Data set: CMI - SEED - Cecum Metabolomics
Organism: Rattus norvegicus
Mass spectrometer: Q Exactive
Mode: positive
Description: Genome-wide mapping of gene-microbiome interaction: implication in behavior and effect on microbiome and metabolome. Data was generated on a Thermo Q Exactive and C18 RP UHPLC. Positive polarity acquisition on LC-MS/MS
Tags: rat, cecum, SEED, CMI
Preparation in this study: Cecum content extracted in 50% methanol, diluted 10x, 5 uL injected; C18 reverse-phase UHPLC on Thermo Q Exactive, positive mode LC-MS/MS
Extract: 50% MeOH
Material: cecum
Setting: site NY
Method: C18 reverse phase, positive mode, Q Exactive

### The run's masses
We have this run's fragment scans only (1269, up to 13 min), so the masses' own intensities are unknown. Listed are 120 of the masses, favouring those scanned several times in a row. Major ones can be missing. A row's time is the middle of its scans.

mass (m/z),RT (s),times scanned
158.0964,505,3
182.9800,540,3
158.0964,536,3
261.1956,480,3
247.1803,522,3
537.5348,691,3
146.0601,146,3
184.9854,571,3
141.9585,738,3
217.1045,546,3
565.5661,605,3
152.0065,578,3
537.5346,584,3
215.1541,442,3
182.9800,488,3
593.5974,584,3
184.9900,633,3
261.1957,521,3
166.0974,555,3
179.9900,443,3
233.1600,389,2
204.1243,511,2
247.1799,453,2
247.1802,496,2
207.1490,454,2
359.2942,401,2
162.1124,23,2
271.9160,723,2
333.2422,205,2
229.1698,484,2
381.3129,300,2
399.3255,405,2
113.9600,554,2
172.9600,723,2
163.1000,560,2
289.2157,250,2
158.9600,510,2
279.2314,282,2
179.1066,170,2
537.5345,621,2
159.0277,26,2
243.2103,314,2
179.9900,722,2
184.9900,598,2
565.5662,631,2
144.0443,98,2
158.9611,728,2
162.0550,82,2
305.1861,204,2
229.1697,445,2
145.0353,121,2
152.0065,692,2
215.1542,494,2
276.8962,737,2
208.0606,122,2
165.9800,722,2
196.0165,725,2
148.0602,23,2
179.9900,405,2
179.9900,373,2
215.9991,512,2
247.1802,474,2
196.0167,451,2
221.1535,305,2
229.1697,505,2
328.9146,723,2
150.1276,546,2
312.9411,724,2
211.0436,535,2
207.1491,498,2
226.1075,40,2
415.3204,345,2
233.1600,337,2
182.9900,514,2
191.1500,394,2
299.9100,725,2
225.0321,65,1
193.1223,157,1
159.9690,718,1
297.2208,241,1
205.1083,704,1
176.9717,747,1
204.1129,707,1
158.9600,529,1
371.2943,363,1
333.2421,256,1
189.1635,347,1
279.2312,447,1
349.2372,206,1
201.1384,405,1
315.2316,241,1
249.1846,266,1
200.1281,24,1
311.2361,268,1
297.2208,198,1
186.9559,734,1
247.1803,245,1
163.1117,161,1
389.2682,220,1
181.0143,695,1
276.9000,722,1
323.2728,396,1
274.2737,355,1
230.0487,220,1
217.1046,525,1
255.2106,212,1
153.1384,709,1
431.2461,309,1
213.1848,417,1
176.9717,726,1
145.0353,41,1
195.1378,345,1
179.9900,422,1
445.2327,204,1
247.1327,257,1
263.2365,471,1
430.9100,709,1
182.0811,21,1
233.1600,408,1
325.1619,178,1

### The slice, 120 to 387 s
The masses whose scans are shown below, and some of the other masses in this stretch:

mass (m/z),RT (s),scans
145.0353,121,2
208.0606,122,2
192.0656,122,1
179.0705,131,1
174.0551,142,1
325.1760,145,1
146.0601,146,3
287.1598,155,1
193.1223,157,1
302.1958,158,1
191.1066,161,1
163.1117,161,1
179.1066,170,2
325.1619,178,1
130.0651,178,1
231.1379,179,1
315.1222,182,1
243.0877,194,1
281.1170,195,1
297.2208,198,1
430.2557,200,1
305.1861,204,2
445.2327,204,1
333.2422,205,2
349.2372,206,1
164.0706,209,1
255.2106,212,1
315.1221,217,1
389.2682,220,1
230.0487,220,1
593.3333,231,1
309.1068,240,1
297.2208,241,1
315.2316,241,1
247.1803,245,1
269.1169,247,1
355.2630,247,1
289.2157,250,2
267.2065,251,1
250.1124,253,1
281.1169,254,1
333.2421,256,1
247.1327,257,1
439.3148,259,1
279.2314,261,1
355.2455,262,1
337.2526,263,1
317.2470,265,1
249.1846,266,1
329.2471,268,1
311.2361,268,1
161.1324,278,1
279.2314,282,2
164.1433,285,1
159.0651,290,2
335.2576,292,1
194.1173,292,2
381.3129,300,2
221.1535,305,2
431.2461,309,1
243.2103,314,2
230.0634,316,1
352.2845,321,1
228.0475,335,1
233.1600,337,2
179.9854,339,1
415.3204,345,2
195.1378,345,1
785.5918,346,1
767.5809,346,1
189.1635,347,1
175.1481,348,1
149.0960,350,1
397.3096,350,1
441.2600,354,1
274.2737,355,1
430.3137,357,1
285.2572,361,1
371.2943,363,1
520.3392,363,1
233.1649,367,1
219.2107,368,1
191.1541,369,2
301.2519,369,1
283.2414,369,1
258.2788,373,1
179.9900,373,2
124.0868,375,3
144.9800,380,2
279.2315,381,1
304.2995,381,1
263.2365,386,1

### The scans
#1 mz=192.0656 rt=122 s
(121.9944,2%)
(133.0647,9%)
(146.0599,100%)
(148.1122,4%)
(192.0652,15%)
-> C10H10NO3+; most likely C10H9NO3 as [M+H]+. No structure assigned.
Peaks:
m/z 192.0652 C10H10NO3+ precursor
m/z 146.0599 C9H8NO+ (loss of CH2O2)
m/z 133.0647 C9H9O+ (loss of CHNO2)
Ranked candidates for C10H9NO3 [M+H]+:
5-hydroxyindole-3-acetic acid, O=C(O)Cc1c[nH]c2ccc(O)cc12, p=0.29
something else, p=0.71

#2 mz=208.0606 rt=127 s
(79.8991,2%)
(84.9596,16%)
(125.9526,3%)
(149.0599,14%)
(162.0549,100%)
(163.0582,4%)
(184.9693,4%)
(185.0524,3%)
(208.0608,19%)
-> C10H10NO4+; most likely C10H9NO4 as [M+H]+. No structure assigned.
Peaks:
m/z 208.0608 C10H10NO4+ precursor
m/z 162.0549 C9H8NO2+ (loss of CH2O2)
m/z 149.0599 C9H9O2+ (loss of CHNO2)

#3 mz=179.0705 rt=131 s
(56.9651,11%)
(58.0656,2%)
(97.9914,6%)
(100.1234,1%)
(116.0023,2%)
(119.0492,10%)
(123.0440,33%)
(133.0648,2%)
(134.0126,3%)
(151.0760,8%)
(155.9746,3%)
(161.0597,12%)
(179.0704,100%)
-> C10H11O3+; most likely C10H10O3 as [M+H]+. No structure assigned.
Peaks:
m/z 179.0704 C10H11O3+ precursor
m/z 161.0597 C10H9O2+ (loss of H2O)
m/z 151.0760 C9H11O2+ (loss of CO)
m/z 133.0648 C9H9O+ (loss of CH2O2)
m/z 123.0440 C7H7O2+ (loss of C3H4O)
m/z 119.0492 C8H7O+ (loss of C2H4O2)
Ranked candidates for C10H10O3 [M+H]+:
5,6-dihydroxy-2-methyl-2,3-dihydroinden-1-one, CC1Cc2cc(O)c(O)cc2C1=O, p=0.17
3-(3,4-dihydroxyphenyl)-2-methylprop-2-enal, CC(C=O)=Cc1ccc(O)c(O)c1, p=0.04
6,7-dihydroxy-3,4-dihydro-2H-naphthalen-1-one, O=C1CCCc2cc(O)c(O)cc21, p=0.03
something else, p=0.76

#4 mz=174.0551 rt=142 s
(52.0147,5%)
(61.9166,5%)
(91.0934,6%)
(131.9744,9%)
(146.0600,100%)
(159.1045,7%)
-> C10H8NO2+; most likely C10H7NO2 as [M+H]+. No structure assigned.
Peaks:
m/z 146.0600 C9H8NO+ (loss of CO)
Ranked candidates for C10H7NO2 [M+H]+:
N-Phenylmaleimide, O=C1C=CC(=O)N1c1ccccc1, p=0.07
2-quinolinecarboxylic acid, O=C(O)c1ccc2ccccc2n1, p=0.03
something else, p=0.90

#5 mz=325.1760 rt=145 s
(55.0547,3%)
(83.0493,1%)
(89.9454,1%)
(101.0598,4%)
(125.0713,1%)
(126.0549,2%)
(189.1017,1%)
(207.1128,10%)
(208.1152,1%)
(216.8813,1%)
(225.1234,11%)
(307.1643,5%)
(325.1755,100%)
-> Ion formula probably C16H25N2O5+.
Peaks:
m/z 325.1755 C16H25N2O5+ precursor
m/z 307.1643 C16H23N2O4+ (loss of H2O)
m/z 225.1234 C11H17N2O3+
m/z 207.1128 C11H15N2O2+
m/z 189.1017 C11H13N2O+
m/z 126.0549 C6H8NO2+
m/z 125.0713 C6H9N2O+
m/z 101.0598 C5H9O2+
m/z 83.0493 C5H7O+
m/z 55.0547 C4H7+

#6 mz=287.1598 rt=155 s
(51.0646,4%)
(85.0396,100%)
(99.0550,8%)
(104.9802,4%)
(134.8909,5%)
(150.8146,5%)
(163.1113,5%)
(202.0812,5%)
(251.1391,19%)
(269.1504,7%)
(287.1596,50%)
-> C13H23N2O5+; most likely C13H22N2O5 as [M+H]+. No structure assigned.
Peaks:
m/z 287.1596 C13H23N2O5+ precursor
m/z 269.1504 C13H21N2O4+ (loss of H2O)
m/z 251.1391 C13H19N2O3+ (loss of 2 H2O)
m/z 163.1113 C11H15O+
m/z 99.0550 C4H7N2O+
m/z 85.0396 C3H5N2O+
Ranked candidates for C13H22N2O5 [M+H]+:
O=C(O)CCCCCCCC(C(=O)O)C1CNC(=O)N1 (in silico), p=0.13
something else, p=0.87

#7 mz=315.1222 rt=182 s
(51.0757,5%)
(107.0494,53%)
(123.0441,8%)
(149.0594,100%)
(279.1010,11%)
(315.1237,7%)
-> C18H19O5+; most likely C18H18O5 as [M+H]+. No structure assigned.
Peaks:
m/z 315.1237 C18H19O5+ precursor
m/z 279.1010 C18H15O3+ (loss of 2 H2O)
m/z 149.0594 C9H9O2+
m/z 123.0441 C7H7O2+
m/z 107.0494 C7H7O+
Ranked candidates for C18H18O5 [M+H]+:
4'-Hydroxyenterolactone, O=C1OCC(Cc2ccc(O)c(O)c2)C1Cc1cccc(O)c1, p=0.11
2'-Hydroxyenterolactone, O=C1OCC(Cc2cccc(O)c2O)C1Cc1cccc(O)c1, p=0.07
COC(=O)c1cccc(CC2COc3ccc(O)cc3C2O)c1, p=0.04
6'-Hydroxyenterolactone, O=C1OCC(Cc2cc(O)ccc2O)C1Cc1cccc(O)c1, p=0.04
something else, p=0.74

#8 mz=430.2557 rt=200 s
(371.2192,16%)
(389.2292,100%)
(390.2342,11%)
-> Composition C23H37NNaO5+; not identified further. This ion alone may not settle the call.
Peaks:
m/z 389.2292 C21H34NaO5+ (loss of C2H3N)
m/z 371.2192 C21H32NaO4+ (loss of C2H5NO)

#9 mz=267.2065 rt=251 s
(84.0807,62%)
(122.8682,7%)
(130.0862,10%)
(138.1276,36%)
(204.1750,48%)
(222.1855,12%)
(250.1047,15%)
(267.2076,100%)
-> C15H27N2O2+; most likely C15H26N2O2 as [M+H]+. No structure assigned. Likely class: Carboxylic acids and derivatives.
Peaks:
m/z 267.2076 C15H27N2O2+ precursor
m/z 222.1855 C14H24NO+ (loss of CH3NO)
m/z 204.1750 C14H22N+ (loss of CH5NO2)
m/z 138.1276 C9H16N+
m/z 130.0862 C6H12NO2+
m/z 84.0807 C5H10N+
Ranked candidates for C15H26N2O2 [M+H]+:
2-amino-6-(2-pentylpyrrol-1-yl)hexanoic acid, CCCCCc1cccn1CCCCC(N)C(=O)O, p=0.57
CCCC=CCC=CC=NCCCCC(N)C(=O)O (in silico), p=0.03
something else, p=0.40

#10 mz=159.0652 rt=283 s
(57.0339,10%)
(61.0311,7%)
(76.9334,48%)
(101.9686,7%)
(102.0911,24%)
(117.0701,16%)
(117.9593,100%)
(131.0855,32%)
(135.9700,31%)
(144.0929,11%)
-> Reads as inorganic or metal-containing ion. This scan alone may not settle the call.

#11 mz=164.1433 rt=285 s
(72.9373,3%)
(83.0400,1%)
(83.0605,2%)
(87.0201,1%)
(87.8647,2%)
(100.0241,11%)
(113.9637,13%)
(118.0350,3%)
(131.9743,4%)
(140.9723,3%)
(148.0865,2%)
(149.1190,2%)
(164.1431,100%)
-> Reads as inorganic or metal-containing ion. This scan alone may not settle the call.

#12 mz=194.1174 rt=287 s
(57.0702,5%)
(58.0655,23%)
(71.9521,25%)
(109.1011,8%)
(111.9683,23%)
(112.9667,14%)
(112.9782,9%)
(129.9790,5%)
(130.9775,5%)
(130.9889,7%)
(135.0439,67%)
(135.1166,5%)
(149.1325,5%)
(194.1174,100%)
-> C11H16NO2+; most likely C11H16NO2 as [M]+. No structure assigned.
Peaks:
m/z 194.1174 C11H16NO2+ precursor
m/z 135.1166 C10H15+ (loss of CHNO2)
m/z 135.0439 C8H7O2+ (loss of C3H9N)
m/z 109.1011 C8H13+ (loss of C3H3NO2)
m/z 58.0655 C3H8N+
m/z 57.0702 C4H9+
Ranked candidates for C11H16NO2 [M]+:
(4-carboxyphenyl)methyl-trimethylazanium, C[N+](C)(C)Cc1ccc(C(=O)O)cc1, p=0.48
(3-carboxyphenyl)methyl-trimethylazanium, C[N+](C)(C)Cc1cccc(C(=O)O)c1, p=0.03
something else, p=0.49

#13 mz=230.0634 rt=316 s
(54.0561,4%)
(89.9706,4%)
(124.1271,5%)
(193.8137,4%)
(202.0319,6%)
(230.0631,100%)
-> Composition C13H12NOS+; not identified further. This scan alone may not settle the call.

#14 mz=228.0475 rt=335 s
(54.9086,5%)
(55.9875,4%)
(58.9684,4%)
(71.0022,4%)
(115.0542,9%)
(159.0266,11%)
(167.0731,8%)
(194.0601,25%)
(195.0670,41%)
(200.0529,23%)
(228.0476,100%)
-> Composition C13H10NOS+; not identified further.
Peaks:
m/z 228.0476 C13H10NOS+ precursor
m/z 200.0529 C12H10NS+ (loss of CO)
m/z 195.0670 C13H9NO+•
m/z 194.0601 C13H8NO+ (loss of H2S)
m/z 167.0731 C12H9N+•
m/z 159.0266 C10H7S+ (loss of C3H3NO)
m/z 115.0542 C9H7+

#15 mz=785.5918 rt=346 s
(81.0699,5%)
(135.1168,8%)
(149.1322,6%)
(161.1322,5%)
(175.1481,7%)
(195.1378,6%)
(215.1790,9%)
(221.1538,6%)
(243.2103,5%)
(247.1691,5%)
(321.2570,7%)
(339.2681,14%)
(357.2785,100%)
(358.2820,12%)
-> Composition C48H81O8+; not identified further.
Peaks:
m/z 357.2785 C24H37O2+
m/z 339.2681 C24H35O+
m/z 321.2570 C24H33+
m/z 247.1691 C16H23O2+
m/z 243.2103 C18H27+
m/z 221.1538 C14H21O2+
m/z 215.1790 C16H23+
m/z 195.1378 C12H19O2+
m/z 175.1481 C13H19+
m/z 161.1322 C12H17+
m/z 149.1322 C11H17+
m/z 135.1168 C10H15+
m/z 81.0699 C6H9+

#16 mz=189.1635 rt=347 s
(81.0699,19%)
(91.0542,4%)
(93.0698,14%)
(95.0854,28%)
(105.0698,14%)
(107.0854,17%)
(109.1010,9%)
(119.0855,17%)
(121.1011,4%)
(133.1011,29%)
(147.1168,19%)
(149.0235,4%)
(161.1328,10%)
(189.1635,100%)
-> Composition C14H21+; not identified further. Possibly formed in the source.
Peaks:
m/z 189.1635 C14H21+ precursor
m/z 161.1328 C12H17+ (loss of C2H4)
m/z 147.1168 C11H15+ (loss of C3H6)
m/z 133.1011 C10H13+ (loss of C4H8)
m/z 121.1011 C9H13+ (loss of C5H8)
m/z 119.0855 C9H11+ (loss of C5H10)
m/z 109.1010 C8H13+ (loss of C6H8)
m/z 107.0854 C8H11+ (loss of C6H10)
m/z 105.0698 C8H9+ (loss of C6H12)
m/z 95.0854 C7H11+ (loss of C7H10)
m/z 93.0698 C7H9+ (loss of C7H12)
m/z 91.0542 C7H7+ (loss of C7H14)
m/z 81.0699 C6H9+

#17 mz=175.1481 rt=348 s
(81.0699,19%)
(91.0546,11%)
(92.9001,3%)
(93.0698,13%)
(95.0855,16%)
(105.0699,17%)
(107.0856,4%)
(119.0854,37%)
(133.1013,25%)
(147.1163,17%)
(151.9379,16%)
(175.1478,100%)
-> Composition C13H19+; not identified further.
Peaks:
m/z 175.1478 C13H19+ precursor
m/z 147.1163 C11H15+ (loss of C2H4)
m/z 133.1013 C10H13+ (loss of C3H6)
m/z 119.0854 C9H11+ (loss of C4H8)
m/z 107.0856 C8H11+ (loss of C5H8)
m/z 105.0699 C8H9+ (loss of C5H10)
m/z 95.0855 C7H11+ (loss of C6H8)
m/z 93.0698 C7H9+ (loss of C6H10)
m/z 91.0546 C7H7+ (loss of C6H12)
m/z 81.0699 C6H9+ (loss of C7H10)

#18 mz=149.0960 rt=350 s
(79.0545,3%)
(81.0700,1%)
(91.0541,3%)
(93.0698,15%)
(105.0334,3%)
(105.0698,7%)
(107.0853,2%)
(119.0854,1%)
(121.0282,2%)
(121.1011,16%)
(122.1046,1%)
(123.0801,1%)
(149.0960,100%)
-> Composition C10H13O+; not identified further.
Peaks:
m/z 149.0960 C10H13O+ precursor
m/z 123.0801 C8H11O+ (loss of C2H2)
m/z 121.1011 C9H13+ (loss of CO)
m/z 119.0854 C9H11+ (loss of CH2O)
m/z 107.0853 C8H11+ (loss of C2H2O)
m/z 105.0698 C8H9+ (loss of C2H4O)
m/z 105.0334 C7H5O+ (loss of C3H8)
m/z 93.0698 C7H9+ (loss of C3H4O)
m/z 91.0541 C7H7+ (loss of C3H6O)
m/z 81.0700 C6H9+ (loss of C4H4O)
m/z 79.0545 C6H7+ (loss of C4H6O)

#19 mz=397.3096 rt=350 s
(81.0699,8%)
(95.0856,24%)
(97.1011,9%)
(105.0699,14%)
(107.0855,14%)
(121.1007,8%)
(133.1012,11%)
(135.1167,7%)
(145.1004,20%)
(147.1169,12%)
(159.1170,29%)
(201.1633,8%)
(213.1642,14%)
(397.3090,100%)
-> Composition C27H41O2+; not identified further. Likely class: Steroids and steroid derivatives.
Peaks:
m/z 397.3090 C27H41O2+ precursor
m/z 213.1642 C16H21+
m/z 201.1633 C15H21+
m/z 159.1170 C12H15+
m/z 147.1169 C11H15+
m/z 145.1004 C11H13+
m/z 135.1167 C10H15+
m/z 133.1012 C10H13+
m/z 121.1007 C9H13+
m/z 107.0855 C8H11+
m/z 105.0699 C8H9+
m/z 97.1011 C7H13+
m/z 95.0856 C7H11+
m/z 81.0699 C6H9+
Ranked candidates:
3beta,7alpha-Dihydroxy-5-cholestenoate, CC(CCCC(C)C1CCC2C3C(O)C=C4CC(O)CCC4(C)C3CCC12C)C(=O)O as [M+H-2H2O]+, p=0.22
CC(CCCC(C)C1CCC2C3C=CC4=CC(O)CCC4(C)C3CCC12C)C(=O)O as [M+H-H2O]+, p=0.04
3beta,4beta-dihydroxycholest-5-en-26-oate, CC(CCCC(C)C1CCC2C3CC=C4C(O)C(O)CCC4(C)C3CCC12C)C(=O)O as [M+H-2H2O]+, p=0.04
something else, p=0.70

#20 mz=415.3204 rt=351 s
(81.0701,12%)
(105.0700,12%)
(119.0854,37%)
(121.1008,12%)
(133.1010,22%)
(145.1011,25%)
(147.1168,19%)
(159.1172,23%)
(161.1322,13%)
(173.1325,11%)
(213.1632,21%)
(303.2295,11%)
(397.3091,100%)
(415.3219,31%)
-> Composition C27H43O3+; not identified further.
Peaks:
m/z 415.3219 C27H43O3+ precursor
m/z 397.3091 C27H41O2+ (loss of H2O)
m/z 213.1632 C16H21+
m/z 173.1325 C13H17+
m/z 161.1322 C12H17+
m/z 159.1172 C12H15+
m/z 147.1168 C11H15+
m/z 145.1011 C11H13+
m/z 133.1010 C10H13+
m/z 121.1008 C9H13+
m/z 119.0854 C9H11+
m/z 105.0700 C8H9+
m/z 81.0701 C6H9+

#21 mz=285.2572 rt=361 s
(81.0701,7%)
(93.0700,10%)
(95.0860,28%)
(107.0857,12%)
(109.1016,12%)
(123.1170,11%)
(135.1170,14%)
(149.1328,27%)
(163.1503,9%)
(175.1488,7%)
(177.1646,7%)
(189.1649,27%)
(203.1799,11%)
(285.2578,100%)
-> Composition C21H33+; not identified further. Likely class: Steroids and steroid derivatives.
Peaks:
m/z 285.2578 C21H33+ precursor
m/z 203.1799 C15H23+ (loss of C6H10)
m/z 177.1646 C13H21+
m/z 175.1488 C13H19+
m/z 149.1328 C11H17+
m/z 135.1170 C10H15+
m/z 123.1170 C9H15+
m/z 109.1016 C8H13+
m/z 107.0857 C8H11+
m/z 95.0860 C7H11+
m/z 93.0700 C7H9+
m/z 81.0701 C6H9+
Ranked candidates:
pregnanediol, CC(O)C1CCC2C3CCC4CC(O)CCC4(C)C3CCC12C as [M+H-2H2O]+, p=0.45
5alpha-pregnene-3beta-ol, C=CC1CCC2C3CCC4CC(O)CCC4(C)C3CCC12C as [M+H-H2O]+, p=0.04
something else, p=0.51

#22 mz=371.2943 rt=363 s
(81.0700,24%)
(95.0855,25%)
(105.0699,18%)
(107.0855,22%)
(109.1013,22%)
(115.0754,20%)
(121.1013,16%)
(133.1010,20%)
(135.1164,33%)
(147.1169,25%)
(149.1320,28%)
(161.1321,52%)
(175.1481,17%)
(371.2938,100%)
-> Composition C25H39O2+; not identified further. Likely class: Steroids and steroid derivatives.
Peaks:
m/z 371.2938 C25H39O2+ precursor
m/z 175.1481 C13H19+
m/z 161.1321 C12H17+
m/z 149.1320 C11H17+
m/z 147.1169 C11H15+
m/z 135.1164 C10H15+
m/z 133.1010 C10H13+
m/z 121.1013 C9H13+
m/z 115.0754 C6H11O2+
m/z 109.1013 C8H13+
m/z 107.0855 C8H11+
m/z 105.0699 C8H9+
m/z 95.0855 C7H11+
m/z 81.0700 C6H9+

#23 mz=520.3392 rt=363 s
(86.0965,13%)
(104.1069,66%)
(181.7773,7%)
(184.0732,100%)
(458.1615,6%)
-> lysophosphatidylcholine; LPC 18:2; C26H50NO7P; [M+H]+.
Peaks:
m/z 184.0732 C5H15NO4P+
m/z 104.1069 C5H14NO+
m/z 86.0965 C5H12N+

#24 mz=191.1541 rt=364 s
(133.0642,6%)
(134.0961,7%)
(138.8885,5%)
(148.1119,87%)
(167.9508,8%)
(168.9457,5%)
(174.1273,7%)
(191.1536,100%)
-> C12H19N2+; most likely C12H18N2 as [M+H]+. No structure assigned.
Peaks:
m/z 191.1536 C12H19N2+ precursor
m/z 174.1273 C12H16N+ (loss of NH3)
m/z 148.1119 C10H14N+ (loss of C2H5N)
m/z 134.0961 C9H12N+ (loss of C3H7N)

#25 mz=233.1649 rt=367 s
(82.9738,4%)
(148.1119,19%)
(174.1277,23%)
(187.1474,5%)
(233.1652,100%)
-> C14H21N2O+; most likely C14H20N2O as [M+H]+. No structure assigned.
Peaks:
m/z 233.1652 C14H21N2O+ precursor
m/z 174.1277 C12H16N+ (loss of C2H5NO)
m/z 148.1119 C10H14N+ (loss of C4H7NO)

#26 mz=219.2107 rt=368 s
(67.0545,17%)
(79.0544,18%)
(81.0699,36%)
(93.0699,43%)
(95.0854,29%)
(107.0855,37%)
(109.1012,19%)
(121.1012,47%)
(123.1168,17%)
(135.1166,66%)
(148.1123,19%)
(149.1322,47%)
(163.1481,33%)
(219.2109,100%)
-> Composition C16H27+; not identified further.
Peaks:
m/z 219.2109 C16H27+ precursor
m/z 163.1481 C12H19+ (loss of C4H8)
m/z 149.1322 C11H17+ (loss of C5H10)
m/z 135.1166 C10H15+ (loss of C6H12)
m/z 123.1168 C9H15+ (loss of C7H12)
m/z 121.1012 C9H13+ (loss of C7H14)
m/z 109.1012 C8H13+
m/z 107.0855 C8H11+
m/z 95.0854 C7H11+
m/z 93.0699 C7H9+
m/z 81.0699 C6H9+
m/z 79.0544 C6H7+
m/z 67.0545 C5H7+

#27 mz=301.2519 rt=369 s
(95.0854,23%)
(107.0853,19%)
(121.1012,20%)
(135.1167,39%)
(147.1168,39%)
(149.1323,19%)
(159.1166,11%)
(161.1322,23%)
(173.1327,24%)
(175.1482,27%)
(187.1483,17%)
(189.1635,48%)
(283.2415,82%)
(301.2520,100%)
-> Composition C21H33O+; not identified further. Likely class: Steroids and steroid derivatives.
Peaks:
m/z 301.2520 C21H33O+ precursor
m/z 283.2415 C21H31+ (loss of H2O)
m/z 189.1635 C14H21+
m/z 187.1483 C14H19+
m/z 175.1482 C13H19+
m/z 173.1327 C13H17+
m/z 161.1322 C12H17+
m/z 159.1166 C12H15+
m/z 149.1323 C11H17+
m/z 147.1168 C11H15+
m/z 135.1167 C10H15+
m/z 121.1012 C9H13+
m/z 107.0853 C8H11+
m/z 95.0854 C7H11+

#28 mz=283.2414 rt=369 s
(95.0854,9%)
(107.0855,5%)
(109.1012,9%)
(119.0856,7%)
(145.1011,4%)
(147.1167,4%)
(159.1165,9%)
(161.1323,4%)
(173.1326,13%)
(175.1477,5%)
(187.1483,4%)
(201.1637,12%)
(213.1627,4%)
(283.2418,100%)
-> Composition C21H31+; not identified further.
Peaks:
m/z 283.2418 C21H31+ precursor
m/z 213.1627 C16H21+ (loss of C5H10)
m/z 201.1637 C15H21+ (loss of C6H10)
m/z 187.1483 C14H19+ (loss of C7H12)
m/z 175.1477 C13H19+
m/z 173.1326 C13H17+
m/z 161.1323 C12H17+
m/z 159.1165 C12H15+
m/z 147.1167 C11H15+
m/z 145.1011 C11H13+
m/z 119.0856 C9H11+
m/z 109.1012 C8H13+
m/z 107.0855 C8H11+
m/z 95.0854 C7H11+
Ranked candidates for C21H34O2 [M+H-2H2O]+:
C=CC1CCC2C3C(O)CC4CC(O)CCC4(C)C3CCC12C, p=0.16
C=CC1CCC2C3CCC4CC(O)CCC4(C)C3CC(O)C12C, p=0.09
something else, p=0.75

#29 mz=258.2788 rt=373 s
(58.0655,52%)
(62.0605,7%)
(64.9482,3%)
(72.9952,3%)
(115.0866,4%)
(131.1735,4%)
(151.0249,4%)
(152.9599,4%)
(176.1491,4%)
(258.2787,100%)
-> Composition C16H36NO+; not identified further.
Peaks:
m/z 258.2787 C16H36NO+ precursor
m/z 62.0605 C2H8NO+
m/z 58.0655 C3H8N+

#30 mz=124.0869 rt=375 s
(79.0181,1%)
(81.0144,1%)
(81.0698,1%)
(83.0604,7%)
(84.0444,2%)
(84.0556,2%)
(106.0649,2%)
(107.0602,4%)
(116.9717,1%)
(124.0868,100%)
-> Composition C6H10N3+; not identified further. Likely class: Diazines.
Peaks:
m/z 124.0868 C6H10N3+ precursor
m/z 107.0602 C6H7N2+ (loss of NH3)
m/z 84.0556 C3H6N3+ (loss of C3H4)
m/z 83.0604 C4H7N2+ (loss of C2H3N)

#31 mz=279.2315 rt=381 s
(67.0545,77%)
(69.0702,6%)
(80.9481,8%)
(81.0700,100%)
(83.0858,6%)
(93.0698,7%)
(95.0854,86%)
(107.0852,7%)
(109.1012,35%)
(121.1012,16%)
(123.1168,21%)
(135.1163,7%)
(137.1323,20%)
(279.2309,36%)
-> Composition C18H31O2+; not identified further. Likely class: Fatty Acyls.
Peaks:
m/z 279.2309 C18H31O2+ precursor
m/z 137.1323 C10H17+
m/z 135.1163 C10H15+
m/z 123.1168 C9H15+
m/z 121.1012 C9H13+
m/z 109.1012 C8H13+
m/z 107.0852 C8H11+
m/z 95.0854 C7H11+
m/z 93.0698 C7H9+
m/z 83.0858 C6H11+
m/z 81.0700 C6H9+
m/z 69.0702 C5H9+
m/z 67.0545 C5H7+

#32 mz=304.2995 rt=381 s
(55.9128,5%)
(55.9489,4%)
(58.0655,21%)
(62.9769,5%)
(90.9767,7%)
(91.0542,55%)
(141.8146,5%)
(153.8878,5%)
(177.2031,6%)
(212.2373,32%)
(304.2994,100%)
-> Benzododecinium, CCCCCCCCCCCC[N+](C)(C)Cc1ccccc1 or a close isomer (C21H38N, [M]+). Likely class: Benzene and substituted derivatives.
Peaks:
m/z 304.2994 C21H38N+ precursor
m/z 212.2373 C14H30N+ (loss of C7H8)
m/z 91.0542 C7H7+
m/z 58.0655 C3H8N+

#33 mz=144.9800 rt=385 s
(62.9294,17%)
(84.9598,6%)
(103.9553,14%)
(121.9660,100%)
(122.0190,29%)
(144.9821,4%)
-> Reads as inorganic or metal-containing ion.

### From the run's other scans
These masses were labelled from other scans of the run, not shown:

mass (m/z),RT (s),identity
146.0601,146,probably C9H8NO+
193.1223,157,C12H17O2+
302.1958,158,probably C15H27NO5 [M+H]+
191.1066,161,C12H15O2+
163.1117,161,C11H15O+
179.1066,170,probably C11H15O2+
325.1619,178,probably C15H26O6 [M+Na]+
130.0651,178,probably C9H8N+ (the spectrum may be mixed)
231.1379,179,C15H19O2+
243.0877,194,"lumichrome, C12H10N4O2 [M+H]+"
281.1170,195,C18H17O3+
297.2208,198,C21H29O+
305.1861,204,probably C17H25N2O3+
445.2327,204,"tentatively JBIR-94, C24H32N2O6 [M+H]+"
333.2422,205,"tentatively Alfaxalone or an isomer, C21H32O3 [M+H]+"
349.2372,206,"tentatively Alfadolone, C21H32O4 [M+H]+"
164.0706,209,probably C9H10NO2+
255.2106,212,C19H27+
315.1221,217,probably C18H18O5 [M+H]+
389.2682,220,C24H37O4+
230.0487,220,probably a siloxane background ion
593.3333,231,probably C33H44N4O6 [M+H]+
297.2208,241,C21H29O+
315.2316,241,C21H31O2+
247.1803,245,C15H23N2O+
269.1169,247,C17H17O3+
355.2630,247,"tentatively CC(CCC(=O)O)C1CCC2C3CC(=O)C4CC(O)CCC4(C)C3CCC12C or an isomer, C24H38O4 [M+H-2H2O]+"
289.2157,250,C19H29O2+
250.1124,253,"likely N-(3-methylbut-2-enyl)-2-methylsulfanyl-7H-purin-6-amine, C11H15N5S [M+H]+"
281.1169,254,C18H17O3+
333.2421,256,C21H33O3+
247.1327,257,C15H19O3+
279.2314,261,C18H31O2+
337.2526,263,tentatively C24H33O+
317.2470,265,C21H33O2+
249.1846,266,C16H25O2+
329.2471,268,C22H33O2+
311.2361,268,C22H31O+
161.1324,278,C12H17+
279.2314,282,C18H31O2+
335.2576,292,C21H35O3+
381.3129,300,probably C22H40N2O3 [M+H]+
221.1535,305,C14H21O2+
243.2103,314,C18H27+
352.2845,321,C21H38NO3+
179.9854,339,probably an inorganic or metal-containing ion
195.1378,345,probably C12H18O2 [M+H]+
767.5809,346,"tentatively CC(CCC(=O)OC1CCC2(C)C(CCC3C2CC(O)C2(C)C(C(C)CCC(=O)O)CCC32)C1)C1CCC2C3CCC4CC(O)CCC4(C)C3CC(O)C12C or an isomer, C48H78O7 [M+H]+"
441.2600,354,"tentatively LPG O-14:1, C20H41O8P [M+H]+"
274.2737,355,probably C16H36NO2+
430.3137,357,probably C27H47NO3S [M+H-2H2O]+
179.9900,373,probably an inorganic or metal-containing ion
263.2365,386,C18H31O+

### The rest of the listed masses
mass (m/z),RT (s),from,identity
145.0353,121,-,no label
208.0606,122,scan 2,probably C10H9NO4 [M+H]+
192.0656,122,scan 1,probably C10H9NO3 [M+H]+
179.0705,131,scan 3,probably C10H10O3 [M+H]+
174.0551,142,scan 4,probably C10H7NO2 [M+H]+
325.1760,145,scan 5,tentatively C16H25N2O5+
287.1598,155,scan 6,probably C13H22N2O5 [M+H]+
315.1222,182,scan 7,probably C18H18O5 [M+H]+
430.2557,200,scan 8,probably C23H37NNaO5+
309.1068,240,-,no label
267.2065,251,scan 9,probably C15H26N2O2 [M+H]+
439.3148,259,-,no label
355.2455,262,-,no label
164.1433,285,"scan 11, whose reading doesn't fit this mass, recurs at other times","no label (perhaps background, or a peak's tail)"
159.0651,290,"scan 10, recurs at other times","probably an inorganic or metal-containing ion (perhaps background, or a peak's tail)"
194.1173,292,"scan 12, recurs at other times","probably C11H16NO2 [M]+ (perhaps background, or a peak's tail)"
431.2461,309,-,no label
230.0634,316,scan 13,probably C13H12NOS+
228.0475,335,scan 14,C13H10NOS+
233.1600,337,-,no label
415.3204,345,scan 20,C27H43O3+
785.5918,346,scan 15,C48H81O8+
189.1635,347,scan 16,C14H21+
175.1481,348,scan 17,C13H19+
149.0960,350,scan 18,C10H13O+
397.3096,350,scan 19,C27H41O2+
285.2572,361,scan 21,C21H33+
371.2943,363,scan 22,C25H39O2+
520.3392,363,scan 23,"LPC 18:2, C26H50NO7P [M+H]+"
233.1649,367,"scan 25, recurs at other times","probably C14H20N2O [M+H]+ (perhaps background, or a peak's tail)"
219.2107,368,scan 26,C16H27+
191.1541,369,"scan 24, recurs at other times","probably C12H18N2 [M+H]+ (perhaps background, or a peak's tail)"
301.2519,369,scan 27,C21H33O+
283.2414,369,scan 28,C21H31+
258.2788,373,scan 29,C16H36NO+
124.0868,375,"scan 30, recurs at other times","C6H10N3+ (perhaps background, or a peak's tail)"
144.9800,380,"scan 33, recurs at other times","probably an inorganic or metal-containing ion (perhaps background, or a peak's tail)"
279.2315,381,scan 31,C18H31O2+
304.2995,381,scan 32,"Benzododecinium or an isomer, C21H38N [M]+, usually a lab contaminant"